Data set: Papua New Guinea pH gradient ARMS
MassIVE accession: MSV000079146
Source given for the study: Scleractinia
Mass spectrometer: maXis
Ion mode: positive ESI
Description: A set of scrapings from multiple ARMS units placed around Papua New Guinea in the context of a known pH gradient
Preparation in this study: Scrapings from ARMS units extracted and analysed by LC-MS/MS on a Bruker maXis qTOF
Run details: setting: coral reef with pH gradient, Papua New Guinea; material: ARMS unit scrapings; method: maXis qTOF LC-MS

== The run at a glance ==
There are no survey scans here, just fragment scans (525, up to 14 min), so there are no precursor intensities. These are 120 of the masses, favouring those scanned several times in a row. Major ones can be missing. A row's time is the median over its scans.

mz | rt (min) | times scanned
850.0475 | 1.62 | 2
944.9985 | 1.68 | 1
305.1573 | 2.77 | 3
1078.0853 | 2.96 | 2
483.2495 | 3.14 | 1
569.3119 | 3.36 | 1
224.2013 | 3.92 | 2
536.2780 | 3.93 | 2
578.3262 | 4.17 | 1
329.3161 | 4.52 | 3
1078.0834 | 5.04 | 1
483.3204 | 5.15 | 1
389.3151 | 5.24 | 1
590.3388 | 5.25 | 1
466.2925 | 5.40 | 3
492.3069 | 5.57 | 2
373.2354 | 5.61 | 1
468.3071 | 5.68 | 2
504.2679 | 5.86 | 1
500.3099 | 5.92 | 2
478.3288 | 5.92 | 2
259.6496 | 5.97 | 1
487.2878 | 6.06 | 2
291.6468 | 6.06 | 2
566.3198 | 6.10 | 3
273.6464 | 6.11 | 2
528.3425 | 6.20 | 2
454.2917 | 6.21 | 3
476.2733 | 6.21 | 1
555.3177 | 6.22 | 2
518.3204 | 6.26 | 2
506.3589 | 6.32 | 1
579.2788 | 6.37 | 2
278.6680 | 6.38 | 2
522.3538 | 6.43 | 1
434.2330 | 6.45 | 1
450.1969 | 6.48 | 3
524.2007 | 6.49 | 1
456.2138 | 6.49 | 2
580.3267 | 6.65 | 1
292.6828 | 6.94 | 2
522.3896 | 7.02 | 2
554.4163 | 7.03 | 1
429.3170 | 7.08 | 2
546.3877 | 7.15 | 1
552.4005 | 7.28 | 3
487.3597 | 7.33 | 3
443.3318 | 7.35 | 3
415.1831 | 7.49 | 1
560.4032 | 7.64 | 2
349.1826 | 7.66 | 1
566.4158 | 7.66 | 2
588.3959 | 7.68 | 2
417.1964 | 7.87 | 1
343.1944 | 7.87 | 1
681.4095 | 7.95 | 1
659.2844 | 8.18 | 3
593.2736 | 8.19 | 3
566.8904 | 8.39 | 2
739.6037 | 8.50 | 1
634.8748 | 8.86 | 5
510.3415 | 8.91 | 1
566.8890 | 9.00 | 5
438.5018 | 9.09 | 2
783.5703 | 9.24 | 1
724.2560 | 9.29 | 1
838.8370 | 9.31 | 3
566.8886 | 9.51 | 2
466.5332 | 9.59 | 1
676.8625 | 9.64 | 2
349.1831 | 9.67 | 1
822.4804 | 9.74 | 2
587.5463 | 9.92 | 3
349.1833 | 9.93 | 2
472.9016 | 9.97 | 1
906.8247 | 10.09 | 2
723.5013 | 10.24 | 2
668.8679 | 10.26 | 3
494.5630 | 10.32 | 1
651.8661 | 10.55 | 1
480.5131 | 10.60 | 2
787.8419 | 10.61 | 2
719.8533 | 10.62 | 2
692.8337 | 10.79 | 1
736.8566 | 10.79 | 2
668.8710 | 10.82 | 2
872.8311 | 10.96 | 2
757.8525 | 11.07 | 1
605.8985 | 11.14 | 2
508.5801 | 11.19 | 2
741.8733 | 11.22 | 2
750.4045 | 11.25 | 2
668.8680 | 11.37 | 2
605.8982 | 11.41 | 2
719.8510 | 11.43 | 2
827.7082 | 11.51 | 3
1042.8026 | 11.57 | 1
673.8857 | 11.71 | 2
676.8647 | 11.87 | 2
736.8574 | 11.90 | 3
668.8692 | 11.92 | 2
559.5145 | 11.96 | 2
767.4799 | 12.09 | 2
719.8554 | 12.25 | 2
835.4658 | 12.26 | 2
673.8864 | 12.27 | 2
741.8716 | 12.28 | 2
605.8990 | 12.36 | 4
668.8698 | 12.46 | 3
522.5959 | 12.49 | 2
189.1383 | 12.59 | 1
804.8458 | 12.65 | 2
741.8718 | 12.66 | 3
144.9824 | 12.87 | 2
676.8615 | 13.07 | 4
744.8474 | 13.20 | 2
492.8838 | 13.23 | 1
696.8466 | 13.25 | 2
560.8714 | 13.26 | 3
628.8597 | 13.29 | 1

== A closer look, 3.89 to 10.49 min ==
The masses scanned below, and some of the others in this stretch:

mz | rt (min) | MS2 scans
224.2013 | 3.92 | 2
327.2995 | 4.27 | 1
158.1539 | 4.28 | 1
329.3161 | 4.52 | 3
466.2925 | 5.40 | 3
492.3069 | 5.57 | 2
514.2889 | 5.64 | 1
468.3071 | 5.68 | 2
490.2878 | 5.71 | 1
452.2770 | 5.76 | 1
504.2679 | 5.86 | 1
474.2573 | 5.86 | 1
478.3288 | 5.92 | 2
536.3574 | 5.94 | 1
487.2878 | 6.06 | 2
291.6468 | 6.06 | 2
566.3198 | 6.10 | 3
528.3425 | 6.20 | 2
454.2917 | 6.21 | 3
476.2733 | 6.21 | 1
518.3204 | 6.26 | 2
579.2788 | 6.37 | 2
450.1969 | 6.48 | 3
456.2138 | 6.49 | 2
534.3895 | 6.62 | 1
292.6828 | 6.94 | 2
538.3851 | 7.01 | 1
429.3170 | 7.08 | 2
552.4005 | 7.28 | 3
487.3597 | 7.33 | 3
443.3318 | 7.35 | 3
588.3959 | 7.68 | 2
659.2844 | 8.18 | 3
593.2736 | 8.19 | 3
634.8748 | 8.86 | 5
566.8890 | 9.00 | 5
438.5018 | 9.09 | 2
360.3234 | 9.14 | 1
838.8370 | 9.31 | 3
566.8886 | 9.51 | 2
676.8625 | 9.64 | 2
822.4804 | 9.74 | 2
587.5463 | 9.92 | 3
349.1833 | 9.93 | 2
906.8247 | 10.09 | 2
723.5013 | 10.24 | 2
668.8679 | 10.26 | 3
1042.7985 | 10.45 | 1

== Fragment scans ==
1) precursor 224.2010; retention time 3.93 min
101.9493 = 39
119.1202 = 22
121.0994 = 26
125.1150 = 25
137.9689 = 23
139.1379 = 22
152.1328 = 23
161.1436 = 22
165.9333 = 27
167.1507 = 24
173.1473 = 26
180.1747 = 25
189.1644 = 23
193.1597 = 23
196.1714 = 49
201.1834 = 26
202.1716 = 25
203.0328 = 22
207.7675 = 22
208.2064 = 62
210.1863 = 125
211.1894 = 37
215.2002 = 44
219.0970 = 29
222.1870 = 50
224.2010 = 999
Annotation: Tentative composition C14H26NO+.

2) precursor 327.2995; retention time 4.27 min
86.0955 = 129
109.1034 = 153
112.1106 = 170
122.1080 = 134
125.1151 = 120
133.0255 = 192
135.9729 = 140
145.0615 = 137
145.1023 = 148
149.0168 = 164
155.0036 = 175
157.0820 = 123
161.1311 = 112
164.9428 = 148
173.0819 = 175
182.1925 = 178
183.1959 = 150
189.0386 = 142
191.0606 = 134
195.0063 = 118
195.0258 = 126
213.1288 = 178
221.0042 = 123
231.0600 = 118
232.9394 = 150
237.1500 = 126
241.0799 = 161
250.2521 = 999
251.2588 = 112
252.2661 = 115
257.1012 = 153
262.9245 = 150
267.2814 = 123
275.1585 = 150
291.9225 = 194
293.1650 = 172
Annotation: Tentative composition C19H39N2O2+. This scan alone may not settle the call. Much of the strong signal is not assigned to this ion.

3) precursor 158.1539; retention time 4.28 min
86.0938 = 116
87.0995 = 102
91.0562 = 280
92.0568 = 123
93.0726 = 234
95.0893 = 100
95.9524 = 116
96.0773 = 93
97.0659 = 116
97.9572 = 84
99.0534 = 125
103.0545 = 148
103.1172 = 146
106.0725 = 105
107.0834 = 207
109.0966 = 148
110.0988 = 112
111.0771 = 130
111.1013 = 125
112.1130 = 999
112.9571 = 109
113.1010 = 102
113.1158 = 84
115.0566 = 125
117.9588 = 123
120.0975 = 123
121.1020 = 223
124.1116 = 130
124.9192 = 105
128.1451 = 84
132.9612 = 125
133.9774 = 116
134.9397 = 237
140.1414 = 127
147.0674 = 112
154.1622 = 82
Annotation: Tentative composition C9H20NO+. Much of the strong signal is not assigned to this ion.

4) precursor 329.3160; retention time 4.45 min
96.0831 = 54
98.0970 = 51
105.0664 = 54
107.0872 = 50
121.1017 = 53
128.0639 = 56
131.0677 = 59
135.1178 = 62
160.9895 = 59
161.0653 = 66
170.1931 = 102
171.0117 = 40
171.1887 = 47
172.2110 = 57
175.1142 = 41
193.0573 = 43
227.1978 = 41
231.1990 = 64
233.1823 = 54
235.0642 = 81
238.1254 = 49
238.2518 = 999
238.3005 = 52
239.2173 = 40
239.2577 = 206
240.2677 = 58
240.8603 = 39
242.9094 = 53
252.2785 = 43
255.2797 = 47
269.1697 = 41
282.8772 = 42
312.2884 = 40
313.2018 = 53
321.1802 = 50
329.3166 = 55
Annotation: Tentative composition C19H41N2O2+. This scan alone may not settle the call. Confidence 0.76.
Peak assignments: 98.0970 C6H12N+; 105.0664 C3H9N2O2+; 121.1017 C9H13+; 135.1178 C10H15+; 227.1978 C14H27O2+; 238.2518 C16H32N+ (loss of C3H9NO2); 240.2677 C16H34N+ (loss of C3H7NO2); 255.2797 C16H35N2+ (loss of C3H6O2); 312.2884 C19H38NO2+ (loss of NH3); 329.3166 precursor

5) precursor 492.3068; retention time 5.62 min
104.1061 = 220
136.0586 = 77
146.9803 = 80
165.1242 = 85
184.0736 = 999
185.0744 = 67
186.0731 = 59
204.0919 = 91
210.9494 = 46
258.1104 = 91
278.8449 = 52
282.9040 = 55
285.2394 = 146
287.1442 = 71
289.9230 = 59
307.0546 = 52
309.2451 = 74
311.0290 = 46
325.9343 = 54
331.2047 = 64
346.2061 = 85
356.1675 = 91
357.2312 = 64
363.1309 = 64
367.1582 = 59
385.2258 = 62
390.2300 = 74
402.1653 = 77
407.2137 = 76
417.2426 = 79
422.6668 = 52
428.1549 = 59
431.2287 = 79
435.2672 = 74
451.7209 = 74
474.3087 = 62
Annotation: A weak lead: LPC 16:2, C24H46NO7P, [M+H]+. Confidence 0.57.
Peak assignments: 104.1061 C5H14NO+; 136.0586 C4H10NO4+; 285.2394 C17H33O3+; 331.2047 C17H32O4P+; 407.2137 C19H36O7P+ (loss of C5H11N)

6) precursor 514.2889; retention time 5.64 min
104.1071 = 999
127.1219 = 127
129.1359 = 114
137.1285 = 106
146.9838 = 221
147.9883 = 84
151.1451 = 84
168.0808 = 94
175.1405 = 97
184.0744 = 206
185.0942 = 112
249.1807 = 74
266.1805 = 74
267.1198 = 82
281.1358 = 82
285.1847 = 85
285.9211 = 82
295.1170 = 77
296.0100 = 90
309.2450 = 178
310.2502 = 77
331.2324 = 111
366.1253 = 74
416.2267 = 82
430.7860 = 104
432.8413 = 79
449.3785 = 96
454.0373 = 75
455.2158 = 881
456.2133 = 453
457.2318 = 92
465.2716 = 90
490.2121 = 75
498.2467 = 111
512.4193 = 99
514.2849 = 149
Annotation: Appears at about the same time as scan 5, and together they fit one molecule, C24H46NO7P, as [M+H]+ there and [M+Na]+ here. A weak lead: LPC 16:2, C24H46NO7P, [M+Na]+. Confidence 0.57.
Peak assignments: 104.1071 C5H14NO+; 146.9838 C4H4O4P+; 168.0808 C12H10N+; 249.1807 C14H26NaO2+; 331.2324 C16H37NaO3P+; 455.2158 C21H37NaO7P+ (loss of C3H9N); 456.2133 C20H36NNaO7P+ (loss of C4H10); 457.2318 C21H39NaO7P+ (loss of C3H7N); 514.2849 precursor

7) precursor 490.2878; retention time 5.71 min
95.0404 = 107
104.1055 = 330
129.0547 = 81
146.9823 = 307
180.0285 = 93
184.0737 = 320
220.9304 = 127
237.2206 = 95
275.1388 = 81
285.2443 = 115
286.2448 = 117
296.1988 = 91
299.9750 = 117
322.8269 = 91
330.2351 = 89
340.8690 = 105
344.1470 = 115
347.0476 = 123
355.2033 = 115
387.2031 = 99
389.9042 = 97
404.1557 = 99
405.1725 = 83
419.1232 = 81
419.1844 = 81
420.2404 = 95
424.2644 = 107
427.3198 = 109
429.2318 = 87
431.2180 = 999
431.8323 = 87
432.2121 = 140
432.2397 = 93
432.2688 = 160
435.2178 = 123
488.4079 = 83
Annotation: Likely the lipid LPC 14:0 (C22H46NO7P, [M+Na]+). Confidence 0.74.
Peak assignments: 104.1055 C5H14NO+; 129.0547 C6H9O3+; 296.1988 C13H31NO4P+; 429.2318 C20H39NaO6P+ (loss of C2H7NO); 431.2180 C19H37NaO7P+ (loss of C3H9N); 432.2121 C18H36NNaO7P+ (loss of C4H10)

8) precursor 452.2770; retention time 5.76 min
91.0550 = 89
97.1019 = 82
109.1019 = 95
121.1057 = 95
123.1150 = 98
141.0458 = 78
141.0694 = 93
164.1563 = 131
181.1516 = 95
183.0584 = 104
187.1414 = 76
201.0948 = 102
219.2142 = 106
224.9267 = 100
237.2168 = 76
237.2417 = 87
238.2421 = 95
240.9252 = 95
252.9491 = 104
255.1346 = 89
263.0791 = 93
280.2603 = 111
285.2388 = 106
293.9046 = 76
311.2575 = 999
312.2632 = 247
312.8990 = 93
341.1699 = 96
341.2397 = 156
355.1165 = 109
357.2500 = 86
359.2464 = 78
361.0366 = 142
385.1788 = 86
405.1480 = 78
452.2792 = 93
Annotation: A weak lead: LPE 16:1, C21H42NO7P, [M+H]+. Confidence 0.57.
Peak assignments: 91.0550 C7H7+; 97.1019 C7H13+; 109.1019 C8H13+; 123.1150 C9H15+; 141.0694 C11H9+; 255.1346 C10H24O5P+; 280.2603 C18H34NO+; 285.2388 C17H33O3+; 311.2575 C19H35O3+; 341.1699 C14H30O7P+; 452.2792 precursor

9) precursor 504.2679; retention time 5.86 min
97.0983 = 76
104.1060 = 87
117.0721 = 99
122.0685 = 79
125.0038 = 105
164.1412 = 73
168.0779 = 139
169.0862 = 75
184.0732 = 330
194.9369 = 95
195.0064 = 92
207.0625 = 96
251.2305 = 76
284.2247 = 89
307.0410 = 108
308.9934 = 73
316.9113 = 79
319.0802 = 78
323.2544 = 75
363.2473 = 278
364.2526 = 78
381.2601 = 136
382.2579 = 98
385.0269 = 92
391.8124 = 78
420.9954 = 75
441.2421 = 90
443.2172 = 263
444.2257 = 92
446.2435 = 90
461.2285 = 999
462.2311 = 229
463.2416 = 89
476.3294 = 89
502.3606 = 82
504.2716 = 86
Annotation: Tentative composition C22H44NNaO8P+. Confidence 0.81. Class: Glycerophospholipids.
Peak assignments: 104.1060 C5H14NO+; 169.0862 C9H13O3+; 363.2473 C20H36NaO4+; 381.2601 C20H38NaO5+; 443.2172 C20H37NaO7P+ (loss of C2H7NO); 461.2285 C20H39NaO8P+ (loss of C2H5N); 504.2716 precursor

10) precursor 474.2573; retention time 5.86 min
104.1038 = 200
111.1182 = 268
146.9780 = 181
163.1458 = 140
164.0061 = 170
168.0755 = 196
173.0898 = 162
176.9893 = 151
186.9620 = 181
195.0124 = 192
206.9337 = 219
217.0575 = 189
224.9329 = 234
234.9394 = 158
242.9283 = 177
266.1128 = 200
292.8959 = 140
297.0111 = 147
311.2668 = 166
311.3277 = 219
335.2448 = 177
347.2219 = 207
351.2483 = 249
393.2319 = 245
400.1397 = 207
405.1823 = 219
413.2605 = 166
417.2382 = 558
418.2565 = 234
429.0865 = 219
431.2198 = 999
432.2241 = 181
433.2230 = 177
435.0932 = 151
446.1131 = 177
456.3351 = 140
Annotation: Tentative composition C21H42NNaO7P+. This scan alone may not settle the call.

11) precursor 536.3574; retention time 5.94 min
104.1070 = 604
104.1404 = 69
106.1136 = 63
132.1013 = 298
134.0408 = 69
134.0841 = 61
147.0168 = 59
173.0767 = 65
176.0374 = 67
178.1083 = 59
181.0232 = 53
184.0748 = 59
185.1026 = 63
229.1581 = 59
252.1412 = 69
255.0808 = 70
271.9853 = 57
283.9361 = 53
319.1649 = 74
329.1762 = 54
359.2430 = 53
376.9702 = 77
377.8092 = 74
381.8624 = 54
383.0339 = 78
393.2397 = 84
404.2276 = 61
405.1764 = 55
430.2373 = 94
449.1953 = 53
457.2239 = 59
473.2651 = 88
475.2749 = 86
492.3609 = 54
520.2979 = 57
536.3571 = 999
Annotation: Tentatively LDGCC 20:5, CCC=CCC=CCC=CCC=CCC=CCCCC(=O)OCC(O)COC(OCC[N+](C)(C)C)C(=O)[O-] or a related isomer (C30H49NO7, [M+H]+). Confidence 0.64.
Ranked candidates for C30H49NO7 [M+H]+: 0.31 LDGCC 20:5, CCC=CCC=CCC=CCC=CCC=CCCCC(=O)OCC(O)COC(OCC[N+](C)(C)C)C(=O)[O-]; 0.69 other
Peak assignments: 104.1070 C5H14NO+; 132.1013 C6H14NO2+; 178.1083 C7H16NO4+; 184.0748 C12H10NO+; 229.1581 C16H21O+; 252.1412 C10H22NO6+; 255.0808 C19H11O+; 359.2430 C19H35O6+; 536.3571 precursor

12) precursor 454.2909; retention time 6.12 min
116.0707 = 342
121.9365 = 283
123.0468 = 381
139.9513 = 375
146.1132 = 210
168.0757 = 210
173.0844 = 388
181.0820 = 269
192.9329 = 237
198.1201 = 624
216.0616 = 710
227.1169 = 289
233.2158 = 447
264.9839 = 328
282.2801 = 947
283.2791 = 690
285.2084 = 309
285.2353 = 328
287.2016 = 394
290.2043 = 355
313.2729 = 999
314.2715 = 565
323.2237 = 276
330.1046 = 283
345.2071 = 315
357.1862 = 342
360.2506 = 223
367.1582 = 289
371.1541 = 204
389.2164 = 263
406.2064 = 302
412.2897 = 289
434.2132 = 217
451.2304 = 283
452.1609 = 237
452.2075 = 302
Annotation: A weak lead: LPE 16:0, C21H44NO7P, [M+H]+. This scan alone may not settle the call. Confidence 0.52.
Peak assignments: 116.0707 C5H10NO2+; 216.0616 C5H15NO6P+; 282.2801 C18H36NO+; 287.2016 C19H27O2+; 313.2729 C19H37O3+; 323.2237 C19H31O4+

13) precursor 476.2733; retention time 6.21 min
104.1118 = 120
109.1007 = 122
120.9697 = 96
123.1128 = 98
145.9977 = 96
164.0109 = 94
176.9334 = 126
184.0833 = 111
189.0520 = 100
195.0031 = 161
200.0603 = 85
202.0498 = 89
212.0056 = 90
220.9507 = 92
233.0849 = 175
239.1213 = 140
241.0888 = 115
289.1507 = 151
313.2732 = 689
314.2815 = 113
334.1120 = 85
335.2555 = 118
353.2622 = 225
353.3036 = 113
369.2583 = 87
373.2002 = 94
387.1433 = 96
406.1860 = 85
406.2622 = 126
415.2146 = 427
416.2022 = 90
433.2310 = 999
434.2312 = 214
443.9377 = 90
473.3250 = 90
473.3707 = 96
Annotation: Appears at about the same time as scan 12, and the two masses fit one molecule, C21H44NO7P, as [M+H]+ there and [M+Na]+ here. Likely the lipid LPE 16:0 (C21H44NO7P, [M+Na]+). Confidence 0.81.
Peak assignments: 109.1007 C8H13+; 120.9697 C2H2O4P+; 145.9977 C2H6NNaO3P+; 313.2732 C19H37O3+; 335.2555 C19H36NaO3+; 353.2622 C19H38NaO4+; 353.3036 C20H42NaO3+; 433.2310 C19H39NaO7P+ (loss of C2H5N); 434.2312 C18H38NNaO7P+ (loss of C3H6)

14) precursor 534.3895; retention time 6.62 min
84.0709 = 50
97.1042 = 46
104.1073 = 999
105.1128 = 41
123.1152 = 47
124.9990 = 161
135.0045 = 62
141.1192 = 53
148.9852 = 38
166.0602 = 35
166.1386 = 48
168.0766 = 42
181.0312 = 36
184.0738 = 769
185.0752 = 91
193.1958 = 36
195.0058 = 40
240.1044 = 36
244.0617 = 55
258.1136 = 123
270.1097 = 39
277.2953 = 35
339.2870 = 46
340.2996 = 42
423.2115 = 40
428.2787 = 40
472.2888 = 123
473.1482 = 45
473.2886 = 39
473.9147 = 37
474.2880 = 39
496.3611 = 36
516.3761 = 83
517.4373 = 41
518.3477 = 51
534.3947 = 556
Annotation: A weak lead: LPC O-20:2, C28H56NO6P, [M+H]+. Confidence 0.57.
Peak assignments: 104.1073 C5H14NO+; 123.1152 C9H15+; 124.9990 C2H6O4P+; 168.0766 C5H15NO3P+; 339.2870 C21H39O3+; 516.3761 C28H55NO5P+ (loss of H2O); 534.3947 precursor

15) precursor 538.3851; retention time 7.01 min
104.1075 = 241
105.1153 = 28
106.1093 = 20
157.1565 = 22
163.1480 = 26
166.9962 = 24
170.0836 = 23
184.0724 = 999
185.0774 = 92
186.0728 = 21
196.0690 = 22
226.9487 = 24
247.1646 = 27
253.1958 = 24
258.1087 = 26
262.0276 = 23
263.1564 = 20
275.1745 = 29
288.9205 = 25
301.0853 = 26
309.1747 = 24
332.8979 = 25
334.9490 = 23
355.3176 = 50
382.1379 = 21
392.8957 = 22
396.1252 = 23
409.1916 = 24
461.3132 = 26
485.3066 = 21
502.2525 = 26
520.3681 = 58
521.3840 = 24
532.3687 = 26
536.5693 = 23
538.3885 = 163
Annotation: A weak lead: LPC 19:0, C27H56NO7P, [M+H]+. Confidence 0.57.
Peak assignments: 104.1075 C5H14NO+; 184.0724 C5H15NO4P+; 355.3176 C22H43O3+; 538.3885 precursor

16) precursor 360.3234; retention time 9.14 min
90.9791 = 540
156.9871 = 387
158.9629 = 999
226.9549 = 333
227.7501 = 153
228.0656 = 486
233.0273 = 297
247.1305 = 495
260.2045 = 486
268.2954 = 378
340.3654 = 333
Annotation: Tentative composition C22H43NNaO+. This ion alone may not settle the call. Much of the strong signal is not assigned to this ion.

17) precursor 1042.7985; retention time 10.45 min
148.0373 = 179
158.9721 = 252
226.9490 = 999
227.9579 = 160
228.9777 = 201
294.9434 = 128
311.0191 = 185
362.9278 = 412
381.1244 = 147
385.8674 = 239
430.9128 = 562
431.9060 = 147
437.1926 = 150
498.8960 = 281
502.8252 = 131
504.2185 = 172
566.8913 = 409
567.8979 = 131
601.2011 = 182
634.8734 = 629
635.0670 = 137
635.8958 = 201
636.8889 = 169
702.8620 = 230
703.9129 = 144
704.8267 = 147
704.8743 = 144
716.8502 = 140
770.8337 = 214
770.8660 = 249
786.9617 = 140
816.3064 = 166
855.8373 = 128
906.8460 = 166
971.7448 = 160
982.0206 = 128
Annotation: Tentative composition C64H109NNaO8+. This ion alone may not settle the call. Much of the strong signal is not assigned to this ion.

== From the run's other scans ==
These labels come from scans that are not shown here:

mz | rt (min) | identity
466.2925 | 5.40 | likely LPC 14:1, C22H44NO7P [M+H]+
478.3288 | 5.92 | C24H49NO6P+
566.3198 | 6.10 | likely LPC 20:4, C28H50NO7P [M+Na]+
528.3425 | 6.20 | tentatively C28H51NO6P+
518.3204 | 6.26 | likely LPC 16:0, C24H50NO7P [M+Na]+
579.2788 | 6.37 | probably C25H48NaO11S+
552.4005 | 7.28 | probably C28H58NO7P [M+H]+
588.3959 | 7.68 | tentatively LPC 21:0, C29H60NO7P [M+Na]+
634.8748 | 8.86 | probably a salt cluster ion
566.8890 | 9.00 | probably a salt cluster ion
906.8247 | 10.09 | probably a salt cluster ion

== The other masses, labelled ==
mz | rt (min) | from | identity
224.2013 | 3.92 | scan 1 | tentatively C14H26NO+
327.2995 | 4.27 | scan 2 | tentatively C19H39N2O2+ (the spectrum may be mixed)
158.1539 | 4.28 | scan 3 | tentatively C9H20NO+ (the spectrum may be mixed)
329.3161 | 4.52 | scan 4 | tentatively C19H41N2O2+
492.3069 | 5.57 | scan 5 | tentatively LPC 16:2, C24H46NO7P [M+H]+
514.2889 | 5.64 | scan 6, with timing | probably [M+Na]+ of the molecule that gives 492.3069 (tentatively LPC 16:2)
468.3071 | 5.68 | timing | probably [M+H]+ of the molecule that gives 490.2878 (likely LPC 14:0)
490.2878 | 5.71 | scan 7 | likely LPC 14:0, C22H46NO7P [M+Na]+
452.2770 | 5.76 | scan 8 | tentatively LPE 16:1, C21H42NO7P [M+H]+
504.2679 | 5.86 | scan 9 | tentatively C22H44NNaO8P+
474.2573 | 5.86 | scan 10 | tentatively C21H42NNaO7P+
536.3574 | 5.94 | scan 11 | tentatively LDGCC 20:5 or an isomer, C30H49NO7 [M+H]+
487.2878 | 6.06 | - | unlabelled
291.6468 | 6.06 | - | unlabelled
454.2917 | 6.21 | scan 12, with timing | probably [M+H]+ of the molecule that gives 476.2733 (likely LPE 16:0)
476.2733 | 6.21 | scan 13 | likely LPE 16:0, C21H44NO7P [M+Na]+
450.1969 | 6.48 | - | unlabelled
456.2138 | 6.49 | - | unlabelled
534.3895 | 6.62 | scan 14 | tentatively LPC O-20:2, C28H56NO6P [M+H]+
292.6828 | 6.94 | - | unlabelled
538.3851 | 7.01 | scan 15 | tentatively LPC 19:0, C27H56NO7P [M+H]+
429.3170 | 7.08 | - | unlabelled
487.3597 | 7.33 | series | likely a PEG-type polymer or detergent, one of a series with steps of C2H4O
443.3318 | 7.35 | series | likely a PEG-type polymer or detergent, one of a series with steps of C2H4O
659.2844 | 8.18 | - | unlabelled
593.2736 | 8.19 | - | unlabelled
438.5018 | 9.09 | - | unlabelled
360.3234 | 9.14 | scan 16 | tentatively C22H43NNaO+ (the spectrum may be mixed)
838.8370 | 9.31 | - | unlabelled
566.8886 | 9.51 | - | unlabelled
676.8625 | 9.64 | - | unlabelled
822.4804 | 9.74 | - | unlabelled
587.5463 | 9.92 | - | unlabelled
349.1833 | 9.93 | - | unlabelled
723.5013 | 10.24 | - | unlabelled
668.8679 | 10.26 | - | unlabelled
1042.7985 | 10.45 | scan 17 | tentatively C64H109NNaO8+ (the spectrum may be mixed)

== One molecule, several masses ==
- At 5.57 min, 2 masses probably come from one molecule, tentatively LPC 16:2 (C24H46NO7P): 492.3069 [M+H]+ and 514.2889 [M+Na]+.
- At 5.71 min, 2 masses probably come from one molecule, likely LPC 14:0 (C22H46NO7P): 490.2878 [M+Na]+ and 468.3071 [M+H]+.
- At 6.21 min, 2 masses probably come from one molecule, likely LPE 16:0 (C21H44NO7P): 476.2733 [M+Na]+ and 454.2917 [M+H]+.